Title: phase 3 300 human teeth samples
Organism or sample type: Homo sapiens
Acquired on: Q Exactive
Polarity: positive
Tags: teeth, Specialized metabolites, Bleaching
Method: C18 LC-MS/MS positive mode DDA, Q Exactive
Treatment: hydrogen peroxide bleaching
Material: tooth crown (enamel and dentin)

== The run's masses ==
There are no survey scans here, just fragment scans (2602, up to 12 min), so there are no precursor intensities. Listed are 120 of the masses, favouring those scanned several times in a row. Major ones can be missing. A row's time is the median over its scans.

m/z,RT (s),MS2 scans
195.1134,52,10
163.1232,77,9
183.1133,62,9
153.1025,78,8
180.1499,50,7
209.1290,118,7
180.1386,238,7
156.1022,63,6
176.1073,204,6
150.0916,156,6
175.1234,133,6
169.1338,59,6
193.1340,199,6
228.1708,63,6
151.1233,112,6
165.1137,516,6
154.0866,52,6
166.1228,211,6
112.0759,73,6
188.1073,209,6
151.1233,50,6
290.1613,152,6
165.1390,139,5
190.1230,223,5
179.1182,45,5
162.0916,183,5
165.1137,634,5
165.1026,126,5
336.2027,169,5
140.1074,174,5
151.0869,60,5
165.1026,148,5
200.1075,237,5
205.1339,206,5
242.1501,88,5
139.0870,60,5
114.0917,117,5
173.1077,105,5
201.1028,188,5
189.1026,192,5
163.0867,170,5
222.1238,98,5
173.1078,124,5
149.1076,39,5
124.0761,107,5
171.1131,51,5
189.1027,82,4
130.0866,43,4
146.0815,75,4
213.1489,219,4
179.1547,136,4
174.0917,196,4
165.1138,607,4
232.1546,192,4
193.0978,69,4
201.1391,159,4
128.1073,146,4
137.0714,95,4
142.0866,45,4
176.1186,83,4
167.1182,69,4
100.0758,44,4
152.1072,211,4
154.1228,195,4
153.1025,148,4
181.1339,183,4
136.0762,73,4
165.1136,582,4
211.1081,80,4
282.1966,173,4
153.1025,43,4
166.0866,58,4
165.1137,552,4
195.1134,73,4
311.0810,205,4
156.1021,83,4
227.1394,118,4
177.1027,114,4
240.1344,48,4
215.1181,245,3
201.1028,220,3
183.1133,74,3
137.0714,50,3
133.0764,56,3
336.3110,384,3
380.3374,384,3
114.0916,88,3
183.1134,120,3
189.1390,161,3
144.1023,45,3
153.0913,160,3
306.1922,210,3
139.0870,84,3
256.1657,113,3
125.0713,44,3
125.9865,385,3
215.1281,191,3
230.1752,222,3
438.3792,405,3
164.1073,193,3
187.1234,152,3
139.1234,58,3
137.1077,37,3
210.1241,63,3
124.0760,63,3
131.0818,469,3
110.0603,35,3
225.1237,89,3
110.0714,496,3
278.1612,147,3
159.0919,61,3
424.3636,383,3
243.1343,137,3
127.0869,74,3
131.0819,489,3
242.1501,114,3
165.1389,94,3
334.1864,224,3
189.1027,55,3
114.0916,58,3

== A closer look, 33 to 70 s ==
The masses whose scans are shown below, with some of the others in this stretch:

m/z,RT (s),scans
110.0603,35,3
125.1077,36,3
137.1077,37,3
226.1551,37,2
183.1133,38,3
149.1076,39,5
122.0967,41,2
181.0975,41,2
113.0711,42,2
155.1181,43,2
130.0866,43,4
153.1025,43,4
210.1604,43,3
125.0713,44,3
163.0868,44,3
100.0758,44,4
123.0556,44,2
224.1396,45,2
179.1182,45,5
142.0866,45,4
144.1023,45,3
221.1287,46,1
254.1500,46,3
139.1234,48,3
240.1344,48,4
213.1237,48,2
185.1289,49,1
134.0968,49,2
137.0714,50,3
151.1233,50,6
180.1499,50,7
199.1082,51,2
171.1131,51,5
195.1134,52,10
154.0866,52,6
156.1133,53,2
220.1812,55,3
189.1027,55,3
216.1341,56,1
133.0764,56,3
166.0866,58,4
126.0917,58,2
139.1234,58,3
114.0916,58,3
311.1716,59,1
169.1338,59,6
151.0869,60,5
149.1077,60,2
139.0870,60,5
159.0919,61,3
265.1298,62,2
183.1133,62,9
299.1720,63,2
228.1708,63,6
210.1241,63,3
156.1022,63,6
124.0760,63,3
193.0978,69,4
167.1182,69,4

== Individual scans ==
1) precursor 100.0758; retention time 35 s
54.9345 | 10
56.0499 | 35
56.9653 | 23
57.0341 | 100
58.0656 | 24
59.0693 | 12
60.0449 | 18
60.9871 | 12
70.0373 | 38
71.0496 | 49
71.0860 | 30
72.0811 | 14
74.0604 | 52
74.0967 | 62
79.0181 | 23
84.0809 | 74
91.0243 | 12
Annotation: The ion is C5H10NO+.

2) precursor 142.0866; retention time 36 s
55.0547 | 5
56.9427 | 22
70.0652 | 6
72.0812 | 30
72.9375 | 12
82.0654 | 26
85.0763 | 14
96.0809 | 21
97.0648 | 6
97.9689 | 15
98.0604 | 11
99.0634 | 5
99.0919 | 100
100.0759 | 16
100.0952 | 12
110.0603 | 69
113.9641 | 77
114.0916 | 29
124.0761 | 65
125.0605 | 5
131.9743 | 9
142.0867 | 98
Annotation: Ion C7H12NO2+, likely [M+H]+ of C7H11NO2; structure open. Confidence 0.88.
Fragment ions:
- 55.0547 C4H7+ (loss of C3H5NO2)
- 70.0652 C4H8N+ (loss of C3H4O2)
- 72.0812 C4H10N+ (loss of C3H2O2)
- 82.0654 C5H8N+ (loss of C2H4O2)
- 96.0809 C6H10N+ (loss of CH2O2)
- 97.0648 C6H9O+ (loss of CH3NO)
- 98.0604 C5H8NO+ (loss of C2H4O)
- 100.0759 C5H10NO+ (loss of C2H2O)
- 110.0603 C6H8NO+ (loss of CH4O)
- 114.0916 C6H12NO+ (loss of CO)
- 124.0761 C7H10NO+ (loss of H2O)
- 125.0605 C7H9O2+ (loss of NH3)
- 142.0867 C7H12NO2+ (precursor)

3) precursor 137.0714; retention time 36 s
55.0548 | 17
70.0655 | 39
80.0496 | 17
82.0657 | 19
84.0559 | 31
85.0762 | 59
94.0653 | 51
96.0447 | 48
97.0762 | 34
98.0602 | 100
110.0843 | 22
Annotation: Ion formula probably C7H9N2O+. Confidence 0.77.
Fragment ions:
- 55.0548 C4H7+ (loss of C3H2N2O)
- 70.0655 C4H8N+ (loss of C3HNO)
- 80.0496 C5H6N+ (loss of C2H3NO)
- 82.0657 C5H8N+ (loss of C2HNO)
- 94.0653 C6H8N+ (loss of HNCO)
- 96.0447 C5H6NO+ (loss of C2H3N)
- 98.0602 C5H8NO+ (loss of C2HN)

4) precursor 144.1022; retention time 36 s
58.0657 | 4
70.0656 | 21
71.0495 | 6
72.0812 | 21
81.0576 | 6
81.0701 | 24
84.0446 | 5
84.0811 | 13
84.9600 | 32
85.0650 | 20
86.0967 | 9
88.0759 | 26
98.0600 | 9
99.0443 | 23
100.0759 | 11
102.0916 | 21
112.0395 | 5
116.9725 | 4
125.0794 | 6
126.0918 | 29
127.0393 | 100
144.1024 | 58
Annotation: The ion is C7H14NO2+. Confidence 0.94.
Fragment ions:
- 58.0657 C3H8N+ (loss of C4H6O2)
- 70.0656 C4H8N+ (loss of C3H6O2)
- 71.0495 C4H7O+ (loss of C3H7NO)
- 72.0812 C4H10N+ (loss of C3H4O2)
- 81.0701 C6H9+ (loss of CH5NO2)
- 84.0446 C4H6NO+ (loss of C3H8O)
- 84.0811 C5H10N+ (loss of C2H4O2)
- 85.0650 C5H9O+ (loss of C2H5NO)
- 86.0967 C5H12N+ (loss of C2H2O2)
- 88.0759 C4H10NO+ (loss of C3H4O)
- 98.0600 C5H8NO+ (loss of C2H6O)
- 99.0443 C5H7O2+ (loss of C2H7N)
- 100.0759 C5H10NO+ (loss of C2H4O)
- 102.0916 C5H12NO+ (loss of C2H2O)
- 126.0918 C7H12NO+ (loss of H2O)
- 144.1024 C7H14NO2+ (precursor)

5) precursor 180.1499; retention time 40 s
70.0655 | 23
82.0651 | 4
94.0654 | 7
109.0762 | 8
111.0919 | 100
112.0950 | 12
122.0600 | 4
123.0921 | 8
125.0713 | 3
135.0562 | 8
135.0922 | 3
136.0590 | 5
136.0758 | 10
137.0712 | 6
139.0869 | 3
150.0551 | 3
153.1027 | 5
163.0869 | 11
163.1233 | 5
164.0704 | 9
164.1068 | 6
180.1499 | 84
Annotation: The ion is C10H18N3+. This scan alone may not settle the call. Confidence 0.97.
Fragment ions:
- 70.0655 C4H8N+ (loss of C6H10N2)
- 82.0651 C5H8N+ (loss of C5H10N2)
- 94.0654 C6H8N+ (loss of C4H10N2)
- 109.0762 C6H9N2+ (loss of C4H9N)
- 111.0919 C6H11N2+ (loss of C4H7N)
- 123.0921 C7H11N2+ (loss of C3H7N)
- 163.1233 C10H15N2+ (loss of NH3)
- 180.1499 C10H18N3+ (precursor)

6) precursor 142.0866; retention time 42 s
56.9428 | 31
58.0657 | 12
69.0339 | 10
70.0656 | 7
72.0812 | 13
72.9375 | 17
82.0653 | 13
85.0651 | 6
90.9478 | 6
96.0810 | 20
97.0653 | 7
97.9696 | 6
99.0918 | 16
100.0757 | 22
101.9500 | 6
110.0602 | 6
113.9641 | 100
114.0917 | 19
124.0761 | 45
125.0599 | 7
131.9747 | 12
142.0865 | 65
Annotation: Ion C7H12NO2+, likely [M+H]+ of C7H11NO2; structure open.

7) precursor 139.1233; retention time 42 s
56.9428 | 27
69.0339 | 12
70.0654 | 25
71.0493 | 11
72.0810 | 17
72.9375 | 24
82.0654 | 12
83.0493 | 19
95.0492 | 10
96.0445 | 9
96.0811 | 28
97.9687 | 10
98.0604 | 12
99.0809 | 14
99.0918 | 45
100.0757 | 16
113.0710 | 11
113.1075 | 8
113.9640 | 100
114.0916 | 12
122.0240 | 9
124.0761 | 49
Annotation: The ion is C8H15N2+. This scan alone may not settle the call. Much of the strong signal is not assigned to this ion.

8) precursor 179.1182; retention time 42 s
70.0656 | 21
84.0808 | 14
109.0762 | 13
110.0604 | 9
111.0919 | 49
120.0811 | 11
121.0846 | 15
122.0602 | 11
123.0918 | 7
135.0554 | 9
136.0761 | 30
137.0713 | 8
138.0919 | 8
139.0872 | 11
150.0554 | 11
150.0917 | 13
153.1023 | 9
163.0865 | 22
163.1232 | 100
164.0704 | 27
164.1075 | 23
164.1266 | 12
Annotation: Ion formula probably C10H15N2O+. May be an in-source fragment. Confidence 0.76.
Fragment ions:
- 70.0656 C4H8N+ (loss of C6H7NO)
- 84.0808 C5H10N+ (loss of C5H5NO)
- 109.0762 C6H9N2+ (loss of C4H6O)
- 110.0604 C6H8NO+ (loss of C4H7N)
- 111.0919 C6H11N2+ (loss of C4H4O)
- 120.0811 C8H10N+ (loss of C2H5NO)
- 122.0602 C7H8NO+ (loss of C3H7N)
- 123.0918 C7H11N2+ (loss of C3H4O)
- 135.0554 C7H7N2O+ (loss of C3H8)
- 136.0761 C8H10NO+ (loss of C2H5N)
- 137.0713 C7H9N2O+ (loss of C3H6)
- 138.0919 C8H12NO+ (loss of C2H3N)
- 139.0872 C7H11N2O+ (loss of C3H4)
- 150.0917 C9H12NO+ (loss of CH3N)
- 153.1023 C8H13N2O+ (loss of C2H2)
- 163.0865 C9H11N2O+ (loss of CH4)

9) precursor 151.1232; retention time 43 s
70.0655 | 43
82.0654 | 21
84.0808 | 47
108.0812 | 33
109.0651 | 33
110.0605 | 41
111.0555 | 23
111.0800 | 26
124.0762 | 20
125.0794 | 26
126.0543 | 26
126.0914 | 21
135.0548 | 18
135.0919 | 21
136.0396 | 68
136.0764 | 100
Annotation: Ion formula probably C9H15N2+. This scan alone may not settle the call. Much of the strong signal is not assigned to this ion.

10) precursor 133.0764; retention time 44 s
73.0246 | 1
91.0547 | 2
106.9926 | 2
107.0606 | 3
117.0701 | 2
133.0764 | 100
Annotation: Ion C8H9N2+, likely [M+H]+ of C8H8N2; structure open. Confidence 0.87.
Candidates for C8H8N2 [M+H]+, with the chance of each:
- 3,5-dihydro-1,6-naphthyridine, C1=NCC2=CCC=NC2=C1, p=0.18
- 2,3-dihydrophthalazine, C1=c2ccccc2=CNN1, p=0.04
- 2-(ethylideneamino)cyclopenta-1,4-diene-1-carbonitrile, CC=NC1=C(C#N)C=CC1, p=0.03
- other, p=0.75
Fragment ions:
- 91.0547 C7H7+ (loss of CH2N2)
- 107.0606 C6H7N2+ (loss of C2H2)
- 133.0764 C8H9N2+ (precursor)

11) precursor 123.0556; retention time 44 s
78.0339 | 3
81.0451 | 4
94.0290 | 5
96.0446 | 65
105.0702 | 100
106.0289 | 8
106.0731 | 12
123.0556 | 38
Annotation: Ion C6H7N2O+, likely [M+H]+ of C6H6N2O; structure open.

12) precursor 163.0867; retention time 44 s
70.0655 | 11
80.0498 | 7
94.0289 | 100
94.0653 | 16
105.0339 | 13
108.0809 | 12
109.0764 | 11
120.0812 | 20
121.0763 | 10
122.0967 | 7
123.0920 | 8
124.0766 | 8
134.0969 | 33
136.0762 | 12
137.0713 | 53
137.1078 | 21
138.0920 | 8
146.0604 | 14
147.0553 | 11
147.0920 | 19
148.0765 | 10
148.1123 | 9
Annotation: The ion is C9H11N2O+. Confidence 0.97.
Fragment ions:
- 70.0655 C4H8N+ (loss of C5H3NO)
- 80.0498 C5H6N+ (loss of C4H5NO)
- 94.0289 C5H4NO+ (loss of C4H7N)
- 94.0653 C6H8N+ (loss of C3H3NO)
- 105.0339 C7H5O+ (loss of C2H6N2)
- 108.0809 C7H10N+ (loss of C2HNO)
- 109.0764 C6H9N2+ (loss of C3H2O)
- 120.0812 C8H10N+ (loss of HNCO)
- 121.0763 C7H9N2+ (loss of C2H2O)
- 124.0766 C7H10NO+ (loss of C2HN)
- 136.0762 C8H10NO+ (loss of HCN)
- 137.0713 C7H9N2O+ (loss of C2H2)
- 146.0604 C9H8NO+ (loss of NH3)
- 147.0553 C8H7N2O+ (loss of CH4)

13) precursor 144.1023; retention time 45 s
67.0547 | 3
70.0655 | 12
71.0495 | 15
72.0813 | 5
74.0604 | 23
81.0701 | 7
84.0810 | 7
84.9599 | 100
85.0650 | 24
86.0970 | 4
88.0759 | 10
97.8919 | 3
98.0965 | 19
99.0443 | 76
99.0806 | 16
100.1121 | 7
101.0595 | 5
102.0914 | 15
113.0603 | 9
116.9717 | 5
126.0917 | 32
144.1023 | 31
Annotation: The ion is C7H14NO2+. Confidence 0.96.
Fragment ions:
- 70.0655 C4H8N+ (loss of C3H6O2)
- 71.0495 C4H7O+ (loss of C3H7NO)
- 72.0813 C4H10N+ (loss of C3H4O2)
- 74.0604 C3H8NO+ (loss of C4H6O)
- 81.0701 C6H9+ (loss of CH5NO2)
- 84.0810 C5H10N+ (loss of C2H4O2)
- 85.0650 C5H9O+ (loss of C2H5NO)
- 86.0970 C5H12N+ (loss of C2H2O2)
- 88.0759 C4H10NO+ (loss of C3H4O)
- 98.0965 C6H12N+ (loss of CH2O2)
- 99.0443 C5H7O2+ (loss of C2H7N)
- 99.0806 C6H11O+ (loss of CH3NO)
- 100.1121 C6H14N+ (loss of CO2)
- 101.0595 C5H9O2+ (loss of C2H5N)
- 102.0914 C5H12NO+ (loss of C2H2O)
- 113.0603 C6H9O2+ (loss of CH5N)
- 126.0917 C7H12NO+ (loss of H2O)
- 144.1023 C7H14NO2+ (precursor)

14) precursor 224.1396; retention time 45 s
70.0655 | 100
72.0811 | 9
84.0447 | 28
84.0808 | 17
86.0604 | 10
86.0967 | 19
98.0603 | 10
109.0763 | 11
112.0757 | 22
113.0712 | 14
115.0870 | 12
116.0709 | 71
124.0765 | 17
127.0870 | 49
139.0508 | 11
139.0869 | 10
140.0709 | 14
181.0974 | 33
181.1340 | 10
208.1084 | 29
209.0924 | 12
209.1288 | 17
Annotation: The ion is C11H18N3O2+. Confidence 0.91.
Fragment ions:
- 70.0655 C4H8N+ (loss of C7H10N2O2)
- 72.0811 C4H10N+ (loss of C7H8N2O2)
- 84.0447 C4H6NO+ (loss of C7H12N2O)
- 84.0808 C5H10N+ (loss of C6H8N2O2)
- 86.0604 C4H8NO+ (loss of C7H10N2O)
- 86.0967 C5H12N+ (loss of C6H6N2O2)
- 98.0603 C5H8NO+ (loss of C6H10N2O)
- 109.0763 C6H9N2+ (loss of C5H9NO2)
- 112.0757 C6H10NO+ (loss of C5H8N2O)
- 113.0712 C5H9N2O+ (loss of C6H9NO)
- 115.0870 C5H11N2O+ (loss of C6H7NO)
- 116.0709 C5H10NO2+ (loss of C6H8N2)
- 124.0765 C7H10NO+ (loss of C4H8N2O)
- 127.0870 C6H11N2O+ (loss of C5H7NO)
- 139.0508 C6H7N2O2+ (loss of C5H11N)
- 139.0869 C7H11N2O+ (loss of C4H7NO)
- 140.0709 C7H10NO2+ (loss of C4H8N2)
- 181.0974 C9H13N2O2+ (loss of C2H5N)
- 181.1340 C10H17N2O+ (loss of HNCO)
- 208.1084 C10H14N3O2+ (loss of CH4)

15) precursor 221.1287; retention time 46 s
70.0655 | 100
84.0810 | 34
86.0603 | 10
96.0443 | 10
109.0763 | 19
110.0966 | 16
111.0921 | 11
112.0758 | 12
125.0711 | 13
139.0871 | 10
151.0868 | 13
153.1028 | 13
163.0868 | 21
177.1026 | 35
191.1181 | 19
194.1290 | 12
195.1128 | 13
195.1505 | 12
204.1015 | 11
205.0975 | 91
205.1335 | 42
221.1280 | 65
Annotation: Ion formula probably C12H17N2O2+. Confidence 0.80.
Fragment ions:
- 70.0655 C4H8N+ (loss of C8H9NO2)
- 84.0810 C5H10N+ (loss of C7H7NO2)
- 86.0603 C4H8NO+ (loss of C8H9NO)
- 96.0443 C5H6NO+ (loss of C7H11NO)
- 109.0763 C6H9N2+ (loss of C6H8O2)
- 110.0966 C7H12N+ (loss of C5H5NO2)
- 111.0921 C6H11N2+ (loss of C6H6O2)
- 112.0758 C6H10NO+ (loss of C6H7NO)
- 125.0711 C6H9N2O+ (loss of C6H8O)
- 139.0871 C7H11N2O+ (loss of C5H6O)
- 151.0868 C8H11N2O+ (loss of C4H6O)
- 153.1028 C8H13N2O+ (loss of C4H4O)
- 163.0868 C9H11N2O+ (loss of C3H6O)
- 177.1026 C10H13N2O+ (loss of C2H4O)
- 191.1181 C11H15N2O+ (loss of CH2O)
- 195.1128 C10H15N2O2+ (loss of C2H2)
- 204.1015 C12H14NO2+ (loss of NH3)
- 205.0975 C11H13N2O2+ (loss of CH4)
- 221.1280 C12H17N2O2+ (precursor)

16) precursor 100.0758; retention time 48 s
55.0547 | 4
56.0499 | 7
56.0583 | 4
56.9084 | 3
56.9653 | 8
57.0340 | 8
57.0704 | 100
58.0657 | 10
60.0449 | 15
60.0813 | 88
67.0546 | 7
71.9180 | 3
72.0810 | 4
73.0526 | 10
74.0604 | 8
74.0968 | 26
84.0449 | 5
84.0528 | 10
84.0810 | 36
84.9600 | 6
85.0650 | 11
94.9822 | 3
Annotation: The ion is C5H10NO+. Confidence 0.99.
Candidates, with the chance of each:
- Butyl isocyanate, CCCCN=C=O as [M+H]+, p=0.08
- Cyclopentenone, O=C1C=CCC1 as [M+NH4]+, p=0.04
- other, p=0.88
Fragment ions:
- 55.0547 C4H7+ (loss of CH3NO)
- 56.0499 C3H6N+ (loss of C2H4O)
- 57.0340 C3H5O+ (loss of C2H5N)
- 57.0704 C4H9+ (loss of HNCO)
- 58.0657 C3H8N+ (loss of C2H2O)
- 60.0449 C2H6NO+ (loss of C3H4)
- 74.0604 C3H8NO+ (loss of C2H2)
- 84.0449 C4H6NO+ (loss of CH4)

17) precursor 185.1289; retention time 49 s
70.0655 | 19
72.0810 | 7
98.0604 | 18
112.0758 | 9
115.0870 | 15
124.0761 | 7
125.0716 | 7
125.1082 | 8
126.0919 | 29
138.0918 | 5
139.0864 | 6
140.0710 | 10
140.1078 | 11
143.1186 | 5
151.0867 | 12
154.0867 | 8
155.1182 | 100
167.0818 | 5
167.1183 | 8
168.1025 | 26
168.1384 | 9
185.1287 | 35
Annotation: The ion is C9H17N2O2+. Confidence 0.99.
Fragment ions:
- 70.0655 C4H8N+ (loss of C5H9NO2)
- 72.0810 C4H10N+ (loss of C5H7NO2)
- 98.0604 C5H8NO+ (loss of C4H9NO)
- 112.0758 C6H10NO+ (loss of C3H7NO)
- 115.0870 C5H11N2O+ (loss of C4H6O)
- 124.0761 C7H10NO+ (loss of C2H7NO)
- 125.0716 C6H9N2O+ (loss of C3H8O)
- 125.1082 C7H13N2+ (loss of C2H4O2)
- 126.0919 C7H12NO+ (loss of C2H5NO)
- 138.0918 C8H12NO+ (loss of CH5NO)
- 139.0864 C7H11N2O+ (loss of C2H6O)
- 140.0710 C7H10NO2+ (loss of C2H7N)
- 140.1078 C8H14NO+ (loss of CH3NO)
- 143.1186 C7H15N2O+ (loss of C2H2O)
- 151.0867 C8H11N2O+
- 154.0867 C8H12NO2+ (loss of CH5N)
- 155.1182 C8H15N2O+ (loss of CH2O)
- 167.1183 C9H15N2O+ (loss of H2O)
- 168.1025 C9H14NO2+ (loss of NH3)
- 185.1287 C9H17N2O2+ (precursor)

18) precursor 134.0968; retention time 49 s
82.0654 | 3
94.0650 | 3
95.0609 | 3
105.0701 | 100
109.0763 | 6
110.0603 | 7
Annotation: The ion is C9H12N+. May be an in-source fragment. Confidence 0.96.
Fragment ions:
- 105.0701 C8H9+ (loss of CH3N)

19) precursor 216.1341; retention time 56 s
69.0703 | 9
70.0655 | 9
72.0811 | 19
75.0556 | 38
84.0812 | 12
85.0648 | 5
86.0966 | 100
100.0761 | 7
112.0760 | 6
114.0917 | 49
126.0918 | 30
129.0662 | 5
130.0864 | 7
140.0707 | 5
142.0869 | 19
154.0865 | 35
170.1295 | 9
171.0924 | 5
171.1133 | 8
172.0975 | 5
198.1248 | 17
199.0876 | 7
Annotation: Ion C9H18N3O3+, likely [M+H]+ of C9H17N3O3; structure open. Confidence 0.74.
Candidates for C9H17N3O3 [M+H]+, with the chance of each:
- N-(2-amino-2-oxoethyl)-2-formamido-4-methylpentanamide, CC(C)CC(NC=O)C(=O)NCC(N)=O, p=0.07
- CCC(C)C(NC=O)C(=O)NCC(N)=O (in silico), p=0.06
- other, p=0.87
Fragment ions:
- 69.0703 C5H9+ (loss of C4H9N3O3)
- 70.0655 C4H8N+ (loss of C5H10N2O3)
- 72.0811 C4H10N+ (loss of C5H8N2O3)
- 75.0556 C2H7N2O+ (loss of C7H11NO2)
- 84.0812 C5H10N+ (loss of C4H8N2O3)
- 85.0648 C5H9O+ (loss of C4H9N3O2)
- 86.0966 C5H12N+ (loss of C4H6N2O3)
- 100.0761 C5H10NO+ (loss of C4H8N2O2)
- 112.0760 C6H10NO+ (loss of C3H8N2O2)
- 114.0917 C6H12NO+ (loss of C3H6N2O2)
- 126.0918 C7H12NO+ (loss of C2H6N2O2)
- 129.0662 C5H9N2O2+ (loss of C4H9NO)
- 130.0864 C6H12NO2+ (loss of C3H6N2O)
- 140.0707 C7H10NO2+ (loss of C2H8N2O)
- 142.0869 C7H12NO2+ (loss of C2H6N2O)
- 154.0865 C8H12NO2+ (loss of CH6N2O)
- 170.1295 C8H16N3O+ (loss of CH2O2)
- 171.1133 C8H15N2O2+ (loss of CH3NO)
- 172.0975 C8H14NO3+ (loss of CH4N2)
- 198.1248 C9H16N3O2+ (loss of H2O)

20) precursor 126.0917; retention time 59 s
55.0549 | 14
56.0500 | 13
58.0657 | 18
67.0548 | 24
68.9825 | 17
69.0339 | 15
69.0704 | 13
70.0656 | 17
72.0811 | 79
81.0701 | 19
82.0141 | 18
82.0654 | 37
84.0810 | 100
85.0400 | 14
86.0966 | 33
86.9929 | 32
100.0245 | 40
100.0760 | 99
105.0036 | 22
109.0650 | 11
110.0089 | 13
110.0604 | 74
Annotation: The ion is C7H12NO+. Confidence 0.99.
Fragment ions:
- 55.0549 C4H7+ (loss of C3H5NO)
- 56.0500 C3H6N+ (loss of C4H6O)
- 58.0657 C3H8N+ (loss of C4H4O)
- 67.0548 C5H7+ (loss of C2H5NO)
- 69.0339 C4H5O+ (loss of C3H7N)
- 69.0704 C5H9+ (loss of C2H3NO)
- 70.0656 C4H8N+ (loss of C3H4O)
- 72.0811 C4H10N+ (loss of C3H2O)
- 81.0701 C6H9+ (loss of CH3NO)
- 82.0654 C5H8N+ (loss of C2H4O)
- 84.0810 C5H10N+ (loss of C2H2O)
- 100.0760 C5H10NO+ (loss of C2H2)
- 109.0650 C7H9O+ (loss of NH3)
- 110.0604 C6H8NO+ (loss of CH4)

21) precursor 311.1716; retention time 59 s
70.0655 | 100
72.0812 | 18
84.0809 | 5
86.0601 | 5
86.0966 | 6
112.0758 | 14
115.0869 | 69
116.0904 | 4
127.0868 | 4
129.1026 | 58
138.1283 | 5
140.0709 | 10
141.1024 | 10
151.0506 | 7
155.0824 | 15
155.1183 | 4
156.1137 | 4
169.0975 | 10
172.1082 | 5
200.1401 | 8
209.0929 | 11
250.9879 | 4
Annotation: Ion C14H23N4O4+, likely [M+H]+ of C14H22N4O4; structure open. Confidence 0.98.
Fragment ions:
- 70.0655 C4H8N+
- 72.0812 C4H10N+
- 84.0809 C5H10N+
- 86.0601 C4H8NO+
- 86.0966 C5H12N+
- 112.0758 C6H10NO+ (loss of C8H13N3O3)
- 115.0869 C5H11N2O+ (loss of C9H12N2O3)
- 127.0868 C6H11N2O+ (loss of C8H12N2O3)
- 129.1026 C6H13N2O+ (loss of C8H10N2O3)
- 138.1283 C9H16N+ (loss of C5H7N3O4)
- 140.0709 C7H10NO2+ (loss of C7H13N3O2)
- 141.1024 C7H13N2O+ (loss of C7H10N2O3)
- 151.0506 C7H7N2O2+ (loss of C7H16N2O2)
- 155.0824 C7H11N2O2+ (loss of C7H12N2O2)
- 155.1183 C8H15N2O+ (loss of C6H8N2O3)
- 169.0975 C8H13N2O2+ (loss of C6H10N2O2)
- 172.1082 C7H14N3O2+ (loss of C7H9NO2)
- 200.1401 C9H18N3O2+ (loss of C5H5NO2)
- 209.0929 C10H13N2O3+ (loss of C4H10N2O)

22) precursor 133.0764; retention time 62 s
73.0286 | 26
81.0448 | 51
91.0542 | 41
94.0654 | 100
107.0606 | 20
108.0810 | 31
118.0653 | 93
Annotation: Ion formula probably C8H9N2+. Confidence 0.78.
Fragment ions:
- 81.0448 C4H5N2+ (loss of C4H4)
- 91.0542 C7H7+ (loss of CH2N2)
- 94.0654 C6H8N+ (loss of C2HN)
- 107.0606 C6H7N2+ (loss of C2H2)

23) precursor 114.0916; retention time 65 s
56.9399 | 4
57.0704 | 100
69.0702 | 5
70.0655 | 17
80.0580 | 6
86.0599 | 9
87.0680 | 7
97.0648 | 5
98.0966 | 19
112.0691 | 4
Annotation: Ion C6H12NO+, likely [M+H]+ of C6H11NO; structure open. Confidence 0.77.
Fragment ions:
- 57.0704 C4H9+ (loss of C2H3NO)
- 69.0702 C5H9+ (loss of CH3NO)
- 70.0655 C4H8N+ (loss of C2H4O)
- 86.0599 C4H8NO+ (loss of C2H4)
- 97.0648 C6H9O+ (loss of NH3)

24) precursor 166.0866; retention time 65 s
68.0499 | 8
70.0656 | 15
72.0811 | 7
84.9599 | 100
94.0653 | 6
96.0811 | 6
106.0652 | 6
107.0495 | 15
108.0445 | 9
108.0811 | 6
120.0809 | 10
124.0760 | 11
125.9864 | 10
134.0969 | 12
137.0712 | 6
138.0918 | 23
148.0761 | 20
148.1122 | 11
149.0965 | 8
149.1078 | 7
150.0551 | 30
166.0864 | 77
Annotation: Ion C9H12NO2+, likely [M+H]+ of C9H11NO2; structure open. Confidence 0.78.
Candidates for C9H11NO2 [M+H]+, with the chance of each:
- O=C1CCC2=C(CCCC2=O)N1, p=0.38
- 1,3,4,4a,5,6-hexahydroquinoline-2,7-dione, O=C1C=C2NC(=O)CCC2CC1, p=0.03
- other, p=0.59
Fragment ions:
- 68.0499 C4H6N+ (loss of C5H6O2)
- 70.0656 C4H8N+ (loss of C5H4O2)
- 94.0653 C6H8N+ (loss of C3H4O2)
- 96.0811 C6H10N+ (loss of C3H2O2)
- 106.0652 C7H8N+ (loss of C2H4O2)
- 107.0495 C7H7O+ (loss of C2H5NO)
- 108.0445 C6H6NO+ (loss of C3H6O)
- 108.0811 C7H10N+ (loss of C2H2O2)
- 120.0809 C8H10N+ (loss of CH2O2)
- 124.0760 C7H10NO+ (loss of C2H2O)
- 138.0918 C8H12NO+ (loss of CO)
- 148.0761 C9H10NO+ (loss of H2O)
- 150.0551 C8H8NO2+ (loss of CH4)
- 166.0864 C9H12NO2+ (precursor)

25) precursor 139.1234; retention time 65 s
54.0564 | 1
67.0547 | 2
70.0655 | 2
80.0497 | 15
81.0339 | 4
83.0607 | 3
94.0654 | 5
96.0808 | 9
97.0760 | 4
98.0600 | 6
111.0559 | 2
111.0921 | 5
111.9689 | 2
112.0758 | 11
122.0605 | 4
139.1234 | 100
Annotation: Ion formula probably C8H15N2+. Confidence 0.55.
Fragment ions:
- 67.0547 C5H7+ (loss of C3H8N2)
- 70.0655 C4H8N+ (loss of C4H7N)
- 80.0497 C5H6N+ (loss of C3H9N)
- 83.0607 C4H7N2+ (loss of C4H8)
- 94.0654 C6H8N+ (loss of C2H7N)
- 96.0808 C6H10N+ (loss of C2H5N)
- 97.0760 C5H9N2+ (loss of C3H6)
- 111.0921 C6H11N2+ (loss of C2H4)
- 139.1234 C8H15N2+ (precursor)

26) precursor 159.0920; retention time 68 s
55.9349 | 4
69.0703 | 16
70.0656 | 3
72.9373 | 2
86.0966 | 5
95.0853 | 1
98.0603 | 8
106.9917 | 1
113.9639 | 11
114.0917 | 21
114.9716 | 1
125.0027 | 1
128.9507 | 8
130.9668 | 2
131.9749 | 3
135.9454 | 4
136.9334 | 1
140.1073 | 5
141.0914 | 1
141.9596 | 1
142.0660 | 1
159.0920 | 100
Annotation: Ion formula probably C10H11N2+. This scan alone may not settle the call.

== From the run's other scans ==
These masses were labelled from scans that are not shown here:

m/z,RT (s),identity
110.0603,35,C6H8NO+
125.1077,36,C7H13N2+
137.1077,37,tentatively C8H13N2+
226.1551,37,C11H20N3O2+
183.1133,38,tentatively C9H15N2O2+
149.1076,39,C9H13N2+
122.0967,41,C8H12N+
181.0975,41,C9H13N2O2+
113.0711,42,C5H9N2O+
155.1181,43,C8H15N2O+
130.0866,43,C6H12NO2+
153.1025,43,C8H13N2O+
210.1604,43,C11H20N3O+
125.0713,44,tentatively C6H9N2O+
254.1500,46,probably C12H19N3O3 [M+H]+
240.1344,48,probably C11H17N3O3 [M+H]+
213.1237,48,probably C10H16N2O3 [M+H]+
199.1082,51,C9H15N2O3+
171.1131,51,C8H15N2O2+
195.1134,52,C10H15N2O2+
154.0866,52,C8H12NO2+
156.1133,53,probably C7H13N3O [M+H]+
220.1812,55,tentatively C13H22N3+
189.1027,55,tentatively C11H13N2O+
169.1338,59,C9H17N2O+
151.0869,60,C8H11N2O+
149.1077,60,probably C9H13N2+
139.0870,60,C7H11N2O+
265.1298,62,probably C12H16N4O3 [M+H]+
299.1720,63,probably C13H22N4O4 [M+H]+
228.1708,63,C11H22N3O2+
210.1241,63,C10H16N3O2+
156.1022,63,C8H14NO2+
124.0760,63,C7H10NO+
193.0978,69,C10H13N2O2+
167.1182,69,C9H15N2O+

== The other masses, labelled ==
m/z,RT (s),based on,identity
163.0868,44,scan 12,C9H11N2O+
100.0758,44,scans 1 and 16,probably C5H10NO+
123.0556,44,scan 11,probably C6H6N2O [M+H]+
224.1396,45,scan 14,C11H18N3O2+
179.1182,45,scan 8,tentatively C10H15N2O+
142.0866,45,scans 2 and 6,probably C7H11NO2 [M+H]+
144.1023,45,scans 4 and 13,C7H14NO2+
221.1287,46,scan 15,tentatively C12H17N2O2+
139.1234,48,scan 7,probably C8H15N2+ (the spectrum may be mixed)
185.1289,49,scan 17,C9H17N2O2+
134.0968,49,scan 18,C9H12N+
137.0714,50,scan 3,tentatively C7H9N2O+
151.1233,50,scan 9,tentatively C9H15N2+ (the spectrum may be mixed)
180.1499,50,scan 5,probably C10H18N3+
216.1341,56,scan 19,probably C9H17N3O3 [M+H]+
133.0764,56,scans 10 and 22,probably C8H8N2 [M+H]+
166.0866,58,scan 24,probably C9H11NO2 [M+H]+
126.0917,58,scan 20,C7H12NO+
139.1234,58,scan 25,tentatively C8H15N2+
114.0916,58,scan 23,probably C6H11NO [M+H]+
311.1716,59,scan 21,probably C14H22N4O4 [M+H]+
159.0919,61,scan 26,tentatively C10H11N2+
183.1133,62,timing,probably [M+NH4]+ of the molecule that gives 166.0866 (C9H11NO2)

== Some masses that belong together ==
- At 58 s, 2 masses probably come from one molecule, C9H11NO2: 166.0866 [M+H]+ and 183.1133 [M+NH4]+.